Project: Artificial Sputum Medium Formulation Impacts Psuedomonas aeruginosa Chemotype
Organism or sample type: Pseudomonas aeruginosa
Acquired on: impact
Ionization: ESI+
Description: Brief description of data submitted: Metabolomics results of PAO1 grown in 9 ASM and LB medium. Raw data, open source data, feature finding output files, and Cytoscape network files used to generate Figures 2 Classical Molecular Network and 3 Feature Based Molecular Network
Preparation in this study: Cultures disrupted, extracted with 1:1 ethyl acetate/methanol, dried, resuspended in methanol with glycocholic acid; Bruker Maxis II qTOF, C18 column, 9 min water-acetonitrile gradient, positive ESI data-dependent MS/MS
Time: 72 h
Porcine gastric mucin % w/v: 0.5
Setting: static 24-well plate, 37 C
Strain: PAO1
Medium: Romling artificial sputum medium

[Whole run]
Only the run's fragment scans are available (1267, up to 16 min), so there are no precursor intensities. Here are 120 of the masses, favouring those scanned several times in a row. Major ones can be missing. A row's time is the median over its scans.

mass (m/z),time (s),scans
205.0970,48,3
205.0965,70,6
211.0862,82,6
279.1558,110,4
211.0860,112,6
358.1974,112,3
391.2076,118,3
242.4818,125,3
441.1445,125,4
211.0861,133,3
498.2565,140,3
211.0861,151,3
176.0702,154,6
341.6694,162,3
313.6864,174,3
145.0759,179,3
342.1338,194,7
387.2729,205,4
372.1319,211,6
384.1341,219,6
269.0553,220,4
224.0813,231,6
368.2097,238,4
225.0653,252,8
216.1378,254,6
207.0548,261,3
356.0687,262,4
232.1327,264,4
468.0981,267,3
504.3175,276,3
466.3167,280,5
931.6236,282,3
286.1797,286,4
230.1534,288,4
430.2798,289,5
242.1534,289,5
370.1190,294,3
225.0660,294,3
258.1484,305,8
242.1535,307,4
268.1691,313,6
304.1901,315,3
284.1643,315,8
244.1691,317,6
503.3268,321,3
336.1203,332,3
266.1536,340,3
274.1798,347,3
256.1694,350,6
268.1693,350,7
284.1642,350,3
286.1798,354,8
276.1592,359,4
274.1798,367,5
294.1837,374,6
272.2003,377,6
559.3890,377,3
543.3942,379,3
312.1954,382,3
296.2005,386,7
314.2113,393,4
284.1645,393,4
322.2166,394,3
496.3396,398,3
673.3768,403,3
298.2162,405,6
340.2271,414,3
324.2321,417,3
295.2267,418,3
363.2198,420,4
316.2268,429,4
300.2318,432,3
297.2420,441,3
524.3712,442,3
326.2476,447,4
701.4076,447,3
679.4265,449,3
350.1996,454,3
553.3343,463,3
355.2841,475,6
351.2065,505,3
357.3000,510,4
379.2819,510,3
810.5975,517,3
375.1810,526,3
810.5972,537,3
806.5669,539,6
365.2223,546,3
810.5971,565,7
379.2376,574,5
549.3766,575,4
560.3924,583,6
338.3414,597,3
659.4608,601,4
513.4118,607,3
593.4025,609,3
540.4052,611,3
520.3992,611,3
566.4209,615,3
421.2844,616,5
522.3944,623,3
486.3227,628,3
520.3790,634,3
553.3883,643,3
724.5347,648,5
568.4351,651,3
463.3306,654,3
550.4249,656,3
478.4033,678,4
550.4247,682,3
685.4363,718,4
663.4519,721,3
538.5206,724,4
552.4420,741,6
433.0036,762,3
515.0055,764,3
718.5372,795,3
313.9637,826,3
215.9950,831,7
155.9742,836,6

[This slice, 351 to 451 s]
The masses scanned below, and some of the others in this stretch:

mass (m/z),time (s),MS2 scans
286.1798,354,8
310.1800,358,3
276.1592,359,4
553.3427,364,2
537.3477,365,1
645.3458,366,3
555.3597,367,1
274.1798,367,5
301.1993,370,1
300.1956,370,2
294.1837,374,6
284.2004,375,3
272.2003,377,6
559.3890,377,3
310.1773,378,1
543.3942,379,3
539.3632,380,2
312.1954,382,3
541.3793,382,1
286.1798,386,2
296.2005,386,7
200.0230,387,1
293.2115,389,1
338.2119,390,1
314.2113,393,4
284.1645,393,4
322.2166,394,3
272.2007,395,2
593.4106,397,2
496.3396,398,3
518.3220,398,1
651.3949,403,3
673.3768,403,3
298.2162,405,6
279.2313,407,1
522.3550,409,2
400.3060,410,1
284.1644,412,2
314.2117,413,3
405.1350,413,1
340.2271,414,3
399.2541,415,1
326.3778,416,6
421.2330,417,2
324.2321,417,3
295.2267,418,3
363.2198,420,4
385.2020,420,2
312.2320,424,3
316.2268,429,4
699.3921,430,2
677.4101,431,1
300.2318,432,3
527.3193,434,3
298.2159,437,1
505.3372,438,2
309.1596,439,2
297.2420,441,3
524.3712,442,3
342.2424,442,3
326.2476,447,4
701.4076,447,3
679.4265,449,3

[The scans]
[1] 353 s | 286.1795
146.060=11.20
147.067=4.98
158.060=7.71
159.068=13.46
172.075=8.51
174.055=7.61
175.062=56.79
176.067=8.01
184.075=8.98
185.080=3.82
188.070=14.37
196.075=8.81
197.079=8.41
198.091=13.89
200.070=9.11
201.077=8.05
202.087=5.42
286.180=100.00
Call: [M+H]+ of C18H23NO2; best candidate, uncertain: 1-hydroxy-2-(non-1-en-1-yl)quinolin-4-one, CCCCCCCC=Cc1cc(=O)c2ccccc2n1O. (p = 0.60).
Peak assignments: 146.060 C9H8NO+; 158.060 C10H8NO+; 159.068 C10H9NO+•; 172.075 C11H10NO+; 174.055 C10H8NO2+; 175.062 C10H9NO2+•; 184.075 C12H10NO+; 188.070 C11H10NO2+; 198.091 C13H12NO+; 200.070 C12H10NO2+; 202.087 C12H12NO2+; 286.180 C18H24NO2+ precursor
Ranked candidates for C18H23NO2 [M+H]+: 60% 1-hydroxy-2-(non-1-en-1-yl)quinolin-4-one, CCCCCCCC=Cc1cc(=O)c2ccccc2n1O; 13% CCCCCC=CCc1c(C)c(O)c2ccccc2[n+]1[O-]; 27% other

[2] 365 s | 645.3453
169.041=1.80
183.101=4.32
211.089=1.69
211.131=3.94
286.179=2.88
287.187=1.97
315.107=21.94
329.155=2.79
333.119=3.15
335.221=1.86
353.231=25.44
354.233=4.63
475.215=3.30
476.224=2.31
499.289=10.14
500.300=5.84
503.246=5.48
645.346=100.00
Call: C30H54NaO13+; most likely C30H54O13 as [M+Na]+. No structure assigned. (p = 0.77).
Peak assignments: 183.101 C10H15O3+; 211.131 C10H20NaO3+; 315.107 C14H19O8+; 335.221 C20H31O4+; 353.231 C18H34NaO5+; 475.215 C20H36NaO11+; 503.246 C22H40NaO11+; 645.346 C30H54NaO13+ precursor
Ranked candidates for C30H54O13 [M+Na]+: 39% CCCCCCCC(CC(=O)O)OC(=O)CC(CCCCC)OC1OC(C)C(O)C(O)C1OC1OC(C)C(O)C(O)C1O; 5% CCCCCCCC(CC(=O)OC(CCCCC)CC(=O)O)OC1OC(C)C(O)C(O)C1OC1OC(C)C(O)C(O)C1O; 56% other

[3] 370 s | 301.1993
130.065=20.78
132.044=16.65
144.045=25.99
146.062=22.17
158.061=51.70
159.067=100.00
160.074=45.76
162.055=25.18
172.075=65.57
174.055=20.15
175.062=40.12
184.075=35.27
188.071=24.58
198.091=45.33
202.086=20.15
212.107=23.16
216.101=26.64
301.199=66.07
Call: Not annotated.

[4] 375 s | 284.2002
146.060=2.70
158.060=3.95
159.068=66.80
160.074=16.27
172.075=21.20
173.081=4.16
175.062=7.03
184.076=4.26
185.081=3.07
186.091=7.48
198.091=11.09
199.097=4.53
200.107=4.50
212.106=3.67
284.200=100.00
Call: C19H26NO+; most likely C19H25NO as [M+H]+. No structure assigned. (p = 0.89).
Peak assignments: 146.060 C9H8NO+; 158.060 C10H8NO+; 159.068 C10H9NO+•; 172.075 C11H10NO+; 184.076 C12H10NO+; 186.091 C12H12NO+; 198.091 C13H12NO+; 200.107 C13H14NO+; 212.106 C14H14NO+; 284.200 C19H26NO+ precursor
Ranked candidates for C19H25NO [M+H]+: 10% CCCCCCCC=CCc1cc(=O)c2ccccc2[nH]1 (in silico); 90% other

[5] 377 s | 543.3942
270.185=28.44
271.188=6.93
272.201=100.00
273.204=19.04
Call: Tentative composition C36H51N2O2+. (p = 0.82).
Peak assignments: 270.185 C18H24NO+; 272.201 C18H26NO+

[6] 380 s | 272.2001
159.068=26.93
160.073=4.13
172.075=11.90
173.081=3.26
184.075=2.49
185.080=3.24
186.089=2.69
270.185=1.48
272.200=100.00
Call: Likely 2-Nonylquinolin-4(1h)-One, CCCCCCCCCc1cc(=O)c2ccccc2[nH]1 or a close isomer (C18H25NO, [M+H]+). (p = 0.83).
Peak assignments: 159.068 C10H9NO+•; 172.075 C11H10NO+; 272.200 C18H26NO+ precursor
Ranked candidates for C18H25NO [M+H]+: 33% 2-Nonylquinolin-4(1h)-One, CCCCCCCCCc1cc(=O)c2ccccc2[nH]1; 4% 3-methyl-2-octyl-1H-quinolin-4-one, CCCCCCCCc1[nH]c2ccccc2c(=O)c1C; 63% other

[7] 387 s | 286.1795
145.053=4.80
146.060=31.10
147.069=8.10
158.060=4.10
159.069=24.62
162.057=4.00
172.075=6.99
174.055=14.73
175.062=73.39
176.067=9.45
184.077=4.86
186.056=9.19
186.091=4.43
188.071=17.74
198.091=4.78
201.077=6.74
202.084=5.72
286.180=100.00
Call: [M+H]+ of C18H23NO2; best candidate, uncertain: 1-hydroxy-2-(non-1-en-1-yl)quinolin-4-one, CCCCCCCC=Cc1cc(=O)c2ccccc2n1O. (p = 0.59).
Peak assignments: 146.060 C9H8NO+; 147.069 C9H9NO+•; 158.060 C10H8NO+; 172.075 C11H10NO+; 174.055 C10H8NO2+; 175.062 C10H9NO2+•; 186.056 C11H8NO2+; 186.091 C12H12NO+; 188.071 C11H10NO2+; 198.091 C13H12NO+; 286.180 C18H24NO2+ precursor
Ranked candidates for C18H23NO2 [M+H]+: 59% 1-hydroxy-2-(non-1-en-1-yl)quinolin-4-one, CCCCCCCC=Cc1cc(=O)c2ccccc2n1O; 13% CCCCCC=CCc1c(C)c(O)c2ccccc2[n+]1[O-]; 28% other

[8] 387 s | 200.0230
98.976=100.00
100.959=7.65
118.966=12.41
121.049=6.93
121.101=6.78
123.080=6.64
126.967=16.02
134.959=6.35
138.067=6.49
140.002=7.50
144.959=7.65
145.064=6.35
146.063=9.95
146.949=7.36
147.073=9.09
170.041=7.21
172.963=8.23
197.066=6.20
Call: Reads as inorganic or metal-containing ion. (p = 0.80)

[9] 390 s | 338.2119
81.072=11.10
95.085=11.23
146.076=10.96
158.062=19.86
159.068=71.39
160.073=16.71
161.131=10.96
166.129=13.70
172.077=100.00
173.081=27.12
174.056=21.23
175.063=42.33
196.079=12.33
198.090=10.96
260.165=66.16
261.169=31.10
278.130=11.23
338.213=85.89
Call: Tentative composition C22H28NO2+. A better scan would help confirm this. (p = 0.73).
Peak assignments: 95.085 C7H11+; 159.068 C10H9NO+•; 172.077 C11H10NO+; 175.063 C10H9NO2+•; 260.165 C16H22NO2+; 278.130 C19H18O2+•; 338.213 C22H28NO2+ precursor

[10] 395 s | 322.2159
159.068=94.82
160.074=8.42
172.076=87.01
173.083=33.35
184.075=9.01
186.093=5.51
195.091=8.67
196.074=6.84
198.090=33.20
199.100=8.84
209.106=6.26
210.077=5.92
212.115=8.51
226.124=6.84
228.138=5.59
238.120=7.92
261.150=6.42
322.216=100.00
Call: Tentative composition C22H28NO+. A better scan would help confirm this. (p = 0.78).
Peak assignments: 159.068 C10H9NO+•; 172.076 C11H10NO+; 173.083 C11H11NO+•; 198.090 C13H12NO+; 228.138 C15H18NO+; 322.216 C22H28NO+ precursor

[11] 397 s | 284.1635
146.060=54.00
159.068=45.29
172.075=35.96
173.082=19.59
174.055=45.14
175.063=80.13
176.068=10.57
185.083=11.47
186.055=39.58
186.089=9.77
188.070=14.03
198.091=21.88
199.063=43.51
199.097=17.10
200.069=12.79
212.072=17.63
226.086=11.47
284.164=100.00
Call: The ion is C18H22NO2+. A better scan would help confirm this. (p = 0.95).
Peak assignments: 146.060 C9H8NO+; 159.068 C10H9NO+•; 172.075 C11H10NO+; 174.055 C10H8NO2+; 175.063 C10H9NO2+•; 185.083 C12H11NO+•; 186.055 C11H8NO2+; 188.070 C11H10NO2+; 198.091 C13H12NO+; 199.063 C12H9NO2+•; 226.086 C14H12NO2+; 284.164 C18H22NO2+ precursor
Ranked candidates for C18H21NO2 [M+H]+: 13% CCCCCC=CC=Cc1cc(=O)c2ccccc2n1O (in silico); 87% other

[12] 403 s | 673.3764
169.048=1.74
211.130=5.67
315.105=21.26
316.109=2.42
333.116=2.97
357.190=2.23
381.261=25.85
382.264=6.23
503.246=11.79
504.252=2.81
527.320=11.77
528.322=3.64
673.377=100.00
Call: Tentatively Rha-Rha-C10-C10, CCCCCCCC(CC(=O)O)OC(=O)CC(CCCCCCC)OC1OC(C)C(O)C(O)C1OC1OC(C)C(O)C(O)C1O or a related isomer (C32H58O13, [M+Na]+). (p = 0.67).
Peak assignments: 211.130 C10H20NaO3+; 315.105 C12H20NaO8+; 333.116 C12H22NaO9+; 357.190 C18H29O7+; 381.261 C20H38NaO5+; 503.246 C22H40NaO11+; 673.377 C32H58NaO13+ precursor

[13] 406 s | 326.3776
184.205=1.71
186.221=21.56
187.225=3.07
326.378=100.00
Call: Likely Didecyl-dimethylammonium, CCCCCCCCCC[N+](C)(C)CCCCCCCCCC or a close isomer (C22H48N, [M]+). (p = 0.81).
Peak assignments: 184.205 C12H26N+; 186.221 C12H28N+; 326.378 C22H48N+ precursor

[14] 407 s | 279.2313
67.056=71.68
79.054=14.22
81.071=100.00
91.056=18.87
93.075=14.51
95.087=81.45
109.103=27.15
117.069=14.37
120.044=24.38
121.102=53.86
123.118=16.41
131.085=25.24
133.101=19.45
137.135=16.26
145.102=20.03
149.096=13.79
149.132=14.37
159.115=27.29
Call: The ion is C18H31O2+. A better scan would help confirm this.

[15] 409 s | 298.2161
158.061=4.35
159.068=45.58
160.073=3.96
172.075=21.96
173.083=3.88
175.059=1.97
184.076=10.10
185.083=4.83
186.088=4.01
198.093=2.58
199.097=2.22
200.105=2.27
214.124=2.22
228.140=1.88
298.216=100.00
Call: C20H28NO+; most likely C20H27NO as [M+H]+. No structure assigned. A better scan would help confirm this. (p = 0.91).
Peak assignments: 159.068 C10H9NO+•; 172.075 C11H10NO+; 184.076 C12H10NO+; 185.083 C12H11NO+•; 298.216 C20H28NO+ precursor
Ranked candidates for C20H27NO [M+H]+: 9% 2-[(Z)-undec-4-enyl]-1H-quinolin-4-one, CCCCCCC=CCCCc1cc(=O)c2ccccc2[nH]1; 7% 2-undec-3-enyl-1H-quinolin-4-one, CCCCCCCC=CCCc1cc(=O)c2ccccc2[nH]1; 84% other

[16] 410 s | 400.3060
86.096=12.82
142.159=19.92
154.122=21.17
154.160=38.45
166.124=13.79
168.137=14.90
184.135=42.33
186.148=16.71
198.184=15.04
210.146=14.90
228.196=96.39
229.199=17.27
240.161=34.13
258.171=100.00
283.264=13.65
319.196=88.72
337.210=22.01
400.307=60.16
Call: By mass alone: 142.159 C9H20N+, 86.096 C5H12N+.

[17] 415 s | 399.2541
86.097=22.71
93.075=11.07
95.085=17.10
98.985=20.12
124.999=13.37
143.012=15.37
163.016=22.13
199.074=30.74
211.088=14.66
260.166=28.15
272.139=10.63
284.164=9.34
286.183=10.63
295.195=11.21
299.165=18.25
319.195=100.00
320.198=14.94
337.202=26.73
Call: By mass alone: 95.085 C7H11+.

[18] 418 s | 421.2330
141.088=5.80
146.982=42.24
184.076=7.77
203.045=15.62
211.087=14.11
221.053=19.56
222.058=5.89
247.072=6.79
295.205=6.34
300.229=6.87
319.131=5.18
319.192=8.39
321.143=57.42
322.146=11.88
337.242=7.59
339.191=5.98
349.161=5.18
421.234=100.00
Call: [M+Na]+ of C18H39O7P; best candidate, uncertain: Tri(butoxyethyl)phosphate, CCCCOCCOP(=O)(OCCOCCCC)OCCOCCCC. (p = 0.58).
Peak assignments: 141.088 C6H14NaO2+; 146.982 C2H5NaO4P+; 203.045 C6H13NaO4P+; 321.143 C12H27NaO6P+; 421.234 C18H39NaO7P+ precursor
Ranked candidates for C18H39O7P [M+Na]+: 65% Tri(butoxyethyl)phosphate, CCCCOCCOP(=O)(OCCOCCCC)OCCOCCCC; 35% other

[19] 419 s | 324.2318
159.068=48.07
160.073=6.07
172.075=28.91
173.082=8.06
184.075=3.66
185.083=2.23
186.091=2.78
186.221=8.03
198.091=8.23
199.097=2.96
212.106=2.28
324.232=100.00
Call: Tentative composition C22H30NO+. (p = 0.67).
Peak assignments: 159.068 C10H9NO+•; 172.075 C11H10NO+; 184.075 C12H10NO+; 186.091 C12H12NO+; 198.091 C13H12NO+; 324.232 C22H30NO+ precursor

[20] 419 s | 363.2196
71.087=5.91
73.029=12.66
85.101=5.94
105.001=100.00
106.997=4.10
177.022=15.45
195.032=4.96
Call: Tentative composition C18H35O5S+. This ion alone may not settle the call. (p = 0.58).
Peak assignments: 73.029 C3H5O2+; 85.101 C6H13+; 105.001 C3H5O2S+; 106.997 C2H3O5+; 177.022 C6H9O4S+; 195.032 C6H11O5S+

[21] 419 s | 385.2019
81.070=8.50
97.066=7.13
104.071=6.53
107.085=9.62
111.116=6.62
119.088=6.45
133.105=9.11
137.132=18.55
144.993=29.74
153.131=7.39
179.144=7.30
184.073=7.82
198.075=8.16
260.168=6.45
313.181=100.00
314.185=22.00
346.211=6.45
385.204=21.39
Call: Tentative composition C18H34NaO5S+. A better scan would help confirm this. (p = 0.58).
Peak assignments: 81.070 C6H9+; 107.085 C8H11+; 111.116 C8H15+; 133.105 C7H17S+; 137.132 C10H17+; 144.993 C3H6NaO3S+; 313.181 C15H30NaO3S+; 385.204 C18H34NaO5S+ precursor

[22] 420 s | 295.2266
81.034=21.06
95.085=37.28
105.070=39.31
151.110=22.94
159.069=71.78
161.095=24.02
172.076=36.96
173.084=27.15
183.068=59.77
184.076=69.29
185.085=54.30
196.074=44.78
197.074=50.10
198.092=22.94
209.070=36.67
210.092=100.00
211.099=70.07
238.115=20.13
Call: By mass alone: 105.070 C8H9+, 81.034 C5H5O+.

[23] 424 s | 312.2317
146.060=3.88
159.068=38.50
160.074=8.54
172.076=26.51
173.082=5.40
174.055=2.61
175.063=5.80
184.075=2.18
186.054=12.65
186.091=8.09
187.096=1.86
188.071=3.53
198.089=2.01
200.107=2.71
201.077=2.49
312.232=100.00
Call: C21H30NO+; most likely C21H29NO as [M+H]+. No structure assigned. (p = 0.76).
Peak assignments: 146.060 C9H8NO+; 159.068 C10H9NO+•; 172.076 C11H10NO+; 184.075 C12H10NO+; 186.091 C12H12NO+; 200.107 C13H14NO+; 312.232 C21H30NO+ precursor
Ranked candidates for C21H29NO [M+H]+: 8% CCCCCCCCC=CCCc1cc(=O)c2ccccc2[nH]1 (in silico); 8% 2-(3'-(2'-hexylcyclopropyl)propyl)-4-hydroxyquinoline, CCCCCCC1CC1CCCc1cc(=O)c2ccccc2[nH]1; 84% other

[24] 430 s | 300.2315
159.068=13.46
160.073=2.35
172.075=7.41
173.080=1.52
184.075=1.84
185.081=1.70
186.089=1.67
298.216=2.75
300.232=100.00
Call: Tentatively 2-Undecyl-4(1H)-quinolinone, CCCCCCCCCCCc1cc(=O)c2ccccc2[nH]1 or a related isomer (C20H29NO, [M+H]+). (p = 0.68).
Peak assignments: 159.068 C10H9NO+•; 172.075 C11H10NO+; 300.232 C20H30NO+ precursor

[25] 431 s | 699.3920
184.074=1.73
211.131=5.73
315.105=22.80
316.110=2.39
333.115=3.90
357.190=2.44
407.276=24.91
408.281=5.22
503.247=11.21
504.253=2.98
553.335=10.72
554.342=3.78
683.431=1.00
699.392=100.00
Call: C34H60NaO13+; most likely C34H60O13 as [M+Na]+. No structure assigned. (p = 0.97). Class: Fatty Acyls.
Peak assignments: 211.131 C10H20NaO3+; 315.105 C12H20NaO8+; 333.115 C12H22NaO9+; 357.190 C18H29O7+; 407.276 C22H40NaO5+; 553.335 C28H50NaO9+; 699.392 C34H60NaO13+ precursor
Ranked candidates for C34H60O13 [M+Na]+: 12% CCCCCCCC=CC(CC(=O)O)OC(=O)CC(CCCCCCC)OC1OC(C)C(O)C(O)C1OC1OC(C)C(O)C(O)C1O (in silico); 88% other

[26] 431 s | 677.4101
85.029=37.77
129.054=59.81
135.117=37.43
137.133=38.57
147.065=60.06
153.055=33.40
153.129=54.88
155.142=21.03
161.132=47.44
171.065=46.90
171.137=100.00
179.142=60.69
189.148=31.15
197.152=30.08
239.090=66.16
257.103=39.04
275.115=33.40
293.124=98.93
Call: Elutes with scan 25, and the two masses fit one molecule, C34H60O13, as [M+Na]+ there and [M+H]+ here. The ion is then C34H61O13+.
Peak assignments: 85.029 C4H5O2+; 129.054 C6H9O3+; 135.117 C10H15+; 137.133 C10H17+; 147.065 C6H11O4+; 153.055 C8H9O3+; 155.142 C10H19O+; 161.132 C12H17+; 171.065 C8H11O4+; 171.137 C10H19O2+; 189.148 C10H21O3+; 257.103 C12H17O6+; 293.124 C12H21O8+
Ranked candidates for C34H60O13 [M+H]+: 10% CCCCCCCC=CC(CC(=O)O)OC(=O)CC(CCCCCCC)OC1OC(C)C(O)C(O)C1OC1OC(C)C(O)C(O)C1O (in silico); 3% CCCCCC=CCCC(CC(=O)OC(CCCCCCC)CC(=O)O)OC1OC(C)C(O)C(O)C1OC1OC(C)C(O)C(O)C1O; 87% other

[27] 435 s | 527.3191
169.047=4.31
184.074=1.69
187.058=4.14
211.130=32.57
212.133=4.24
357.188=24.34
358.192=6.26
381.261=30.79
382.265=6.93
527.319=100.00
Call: Likely Rha-C10-C10, CCCCCCCC(CC(=O)O)OC(=O)CC(CCCCCCC)OC1OC(C)C(O)C(O)C1O or a close isomer (C26H48O9, [M+Na]+). (p = 0.81). Class: Fatty Acyls.
Peak assignments: 169.047 C6H10NaO4+; 187.058 C6H12NaO5+; 211.130 C10H20NaO3+; 357.188 C16H30NaO7+; 381.261 C20H38NaO5+; 527.319 C26H48NaO9+ precursor

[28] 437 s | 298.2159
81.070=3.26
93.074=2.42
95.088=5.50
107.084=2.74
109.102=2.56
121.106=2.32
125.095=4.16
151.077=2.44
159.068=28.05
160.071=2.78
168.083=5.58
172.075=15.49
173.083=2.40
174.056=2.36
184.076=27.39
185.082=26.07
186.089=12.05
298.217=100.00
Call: By mass alone: 81.070 C6H9+.

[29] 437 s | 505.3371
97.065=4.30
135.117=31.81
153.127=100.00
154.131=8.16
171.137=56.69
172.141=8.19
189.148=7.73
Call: Elutes with scan 27, and together they fit one molecule, C26H48O9, as [M+Na]+ there and [M+H]+ here. [M+H]+, C26H48O9, CCCCCCCC(CC(=O)O)OC(=O)CC(CCCCCCC)OC1OC(C)C(O)C(O)C1O, Rha-C10-C10 [level 2] Isomers are not excluded.
Peak assignments: 97.065 C6H9O+; 135.117 C10H15+; 153.127 C10H17O+; 171.137 C10H19O2+; 189.148 C10H21O3+

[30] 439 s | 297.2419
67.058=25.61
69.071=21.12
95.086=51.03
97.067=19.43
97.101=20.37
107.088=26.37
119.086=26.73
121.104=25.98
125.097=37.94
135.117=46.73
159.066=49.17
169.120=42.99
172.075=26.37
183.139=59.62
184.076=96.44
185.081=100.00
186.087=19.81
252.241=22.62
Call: By mass alone: 135.117 C10H15+, 125.097 C8H13O+, 97.101 C7H13+.

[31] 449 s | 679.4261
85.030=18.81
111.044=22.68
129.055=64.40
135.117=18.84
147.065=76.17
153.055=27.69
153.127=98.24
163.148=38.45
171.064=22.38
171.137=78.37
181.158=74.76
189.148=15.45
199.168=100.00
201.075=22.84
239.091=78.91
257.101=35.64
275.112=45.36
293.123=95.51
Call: Tentatively CCCCCCCCCC(CC(=O)OC(CCCCCCC)CC(=O)O)OC1OC(C)C(O)C(O)C1OC1OC(C)C(O)C(O)C1O or a related isomer (C34H62O13, [M+H]+). (p = 0.52).
Peak assignments: 111.044 C6H7O2+; 129.055 C6H9O3+; 135.117 C10H15+; 147.065 C6H11O4+; 153.055 C8H9O3+; 153.127 C10H17O+; 163.148 C12H19+; 171.137 C10H19O2+; 181.158 C12H21O+; 189.148 C10H21O3+; 199.168 C12H23O2+; 201.075 C9H13O5+; 239.091 C12H15O5+; 257.101 C12H17O6+; 275.112 C12H19O7+; 293.123 C12H21O8+
Ranked candidates for C34H62O13 [M+H]+: 18% CCCCCCCCCC(CC(=O)OC(CCCCCCC)CC(=O)O)OC1OC(C)C(O)C(O)C1OC1OC(C)C(O)C(O)C1O; 14% CCCCCCCCCC(CC(=O)O)OC(=O)CC(CCCCCCC)OC1OC(C)C(O)C(O)C1OC1OC(C)C(O)C(O)C1O; 68% other

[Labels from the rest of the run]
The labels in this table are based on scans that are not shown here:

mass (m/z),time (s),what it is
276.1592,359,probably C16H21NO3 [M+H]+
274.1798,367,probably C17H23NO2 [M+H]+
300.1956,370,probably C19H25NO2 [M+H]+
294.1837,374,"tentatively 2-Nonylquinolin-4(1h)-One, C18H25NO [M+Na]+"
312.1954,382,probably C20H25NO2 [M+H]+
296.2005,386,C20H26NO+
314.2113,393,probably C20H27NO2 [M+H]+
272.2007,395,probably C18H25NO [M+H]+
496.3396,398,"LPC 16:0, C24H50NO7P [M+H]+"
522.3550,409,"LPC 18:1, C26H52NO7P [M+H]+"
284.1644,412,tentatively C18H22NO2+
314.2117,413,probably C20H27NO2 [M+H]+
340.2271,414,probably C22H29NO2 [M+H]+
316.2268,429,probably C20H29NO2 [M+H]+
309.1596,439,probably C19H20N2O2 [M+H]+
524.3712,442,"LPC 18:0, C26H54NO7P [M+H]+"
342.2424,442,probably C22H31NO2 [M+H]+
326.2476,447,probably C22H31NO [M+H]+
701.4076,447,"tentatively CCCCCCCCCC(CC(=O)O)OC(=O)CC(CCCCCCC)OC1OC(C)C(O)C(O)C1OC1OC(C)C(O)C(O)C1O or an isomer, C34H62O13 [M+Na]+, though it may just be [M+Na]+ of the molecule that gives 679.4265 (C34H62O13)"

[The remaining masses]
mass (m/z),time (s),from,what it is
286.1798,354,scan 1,"tentatively 1-hydroxy-2-(non-1-en-1-yl)quinolin-4-one, C18H23NO2 [M+H]+"
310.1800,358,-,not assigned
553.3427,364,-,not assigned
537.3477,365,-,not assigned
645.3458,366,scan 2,probably C30H54O13 [M+Na]+
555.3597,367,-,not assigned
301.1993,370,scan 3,not assigned
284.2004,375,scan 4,probably C19H25NO [M+H]+
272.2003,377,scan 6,"likely 2-Nonylquinolin-4(1h)-One or an isomer, C18H25NO [M+H]+"
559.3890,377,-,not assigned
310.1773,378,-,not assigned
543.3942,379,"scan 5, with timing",probably [2M+H]+ of the molecule that gives 272.2003 (likely 2-Nonylquinolin-4(1h)-One or an isomer)
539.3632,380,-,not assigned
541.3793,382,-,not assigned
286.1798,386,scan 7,"tentatively 1-hydroxy-2-(non-1-en-1-yl)quinolin-4-one, C18H23NO2 [M+H]+"
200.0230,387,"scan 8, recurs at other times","probably an inorganic or metal-containing ion (perhaps background, or a peak's tail)"
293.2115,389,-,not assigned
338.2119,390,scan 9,tentatively C22H28NO2+
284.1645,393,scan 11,probably C18H22NO2+
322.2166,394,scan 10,tentatively C22H28NO+
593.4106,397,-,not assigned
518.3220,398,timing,probably [M+Na]+ of the molecule that gives 496.3396 (LPC 16:0)
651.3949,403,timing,probably [M+H]+ of the molecule that gives 673.3768 (tentatively Rha-Rha-C10-C10 or an isomer)
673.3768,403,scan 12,"tentatively Rha-Rha-C10-C10 or an isomer, C32H58O13 [M+Na]+"
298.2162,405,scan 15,probably C20H27NO [M+H]+
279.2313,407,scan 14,probably C18H31O2+
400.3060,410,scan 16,not assigned
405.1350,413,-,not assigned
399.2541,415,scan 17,not assigned
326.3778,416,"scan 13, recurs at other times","likely Didecyl-dimethylammonium or an isomer, C22H48N [M]+, usually a lab contaminant (perhaps background, or a peak's tail)"
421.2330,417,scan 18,"tentatively Tri(butoxyethyl)phosphate, C18H39O7P [M+Na]+, usually a lab contaminant"
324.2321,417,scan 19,tentatively C22H30NO+
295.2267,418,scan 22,not assigned
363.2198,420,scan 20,tentatively C18H35O5S+
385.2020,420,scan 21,tentatively C18H34NaO5S+
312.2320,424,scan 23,probably C21H29NO [M+H]+
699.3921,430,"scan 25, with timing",probably [M+Na]+ of the molecule that gives 677.4101 (C34H60O13)
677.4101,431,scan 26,probably C34H60O13 [M+H]+
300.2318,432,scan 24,"tentatively 2-Undecyl-4(1H)-quinolinone or an isomer, C20H29NO [M+H]+"
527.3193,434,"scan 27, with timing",probably [M+Na]+ of the molecule that gives 505.3372 (putatively Rha-C10-C10 or an isomer)
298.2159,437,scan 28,not assigned
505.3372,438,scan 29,"putatively Rha-C10-C10 or an isomer, C26H48O9 [M+H]+"
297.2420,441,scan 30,not assigned
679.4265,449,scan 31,"tentatively CCCCCCCCCC(CC(=O)OC(CCCCCCC)CC(=O)O)OC1OC(C)C(O)C(O)C1OC1OC(C)C(O)C(O)C1O or an isomer, C34H62O13 [M+H]+"

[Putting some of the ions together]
- At 377 s, 2 masses probably come from one molecule, likely 2-Nonylquinolin-4(1h)-One or an isomer (C18H25NO): 272.2003 [M+H]+ and 543.3942 [2M+H]+.
- At 398 s, 2 masses probably come from one molecule, LPC 16:0 (C24H50NO7P): 496.3396 [M+H]+ and 518.3220 [M+Na]+.
- At 403 s, 2 masses probably come from one molecule, tentatively Rha-Rha-C10-C10 or an isomer (C32H58O13): 673.3768 [M+Na]+ and 651.3949 [M+H]+.
- At 431 s, 2 masses probably come from one molecule, C34H60O13: 677.4101 [M+H]+ and 699.3921 [M+Na]+.
- At 438 s, 2 masses probably come from one molecule, putatively Rha-C10-C10 or an isomer (C26H48O9): 505.3372 [M+H]+ and 527.3193 [M+Na]+.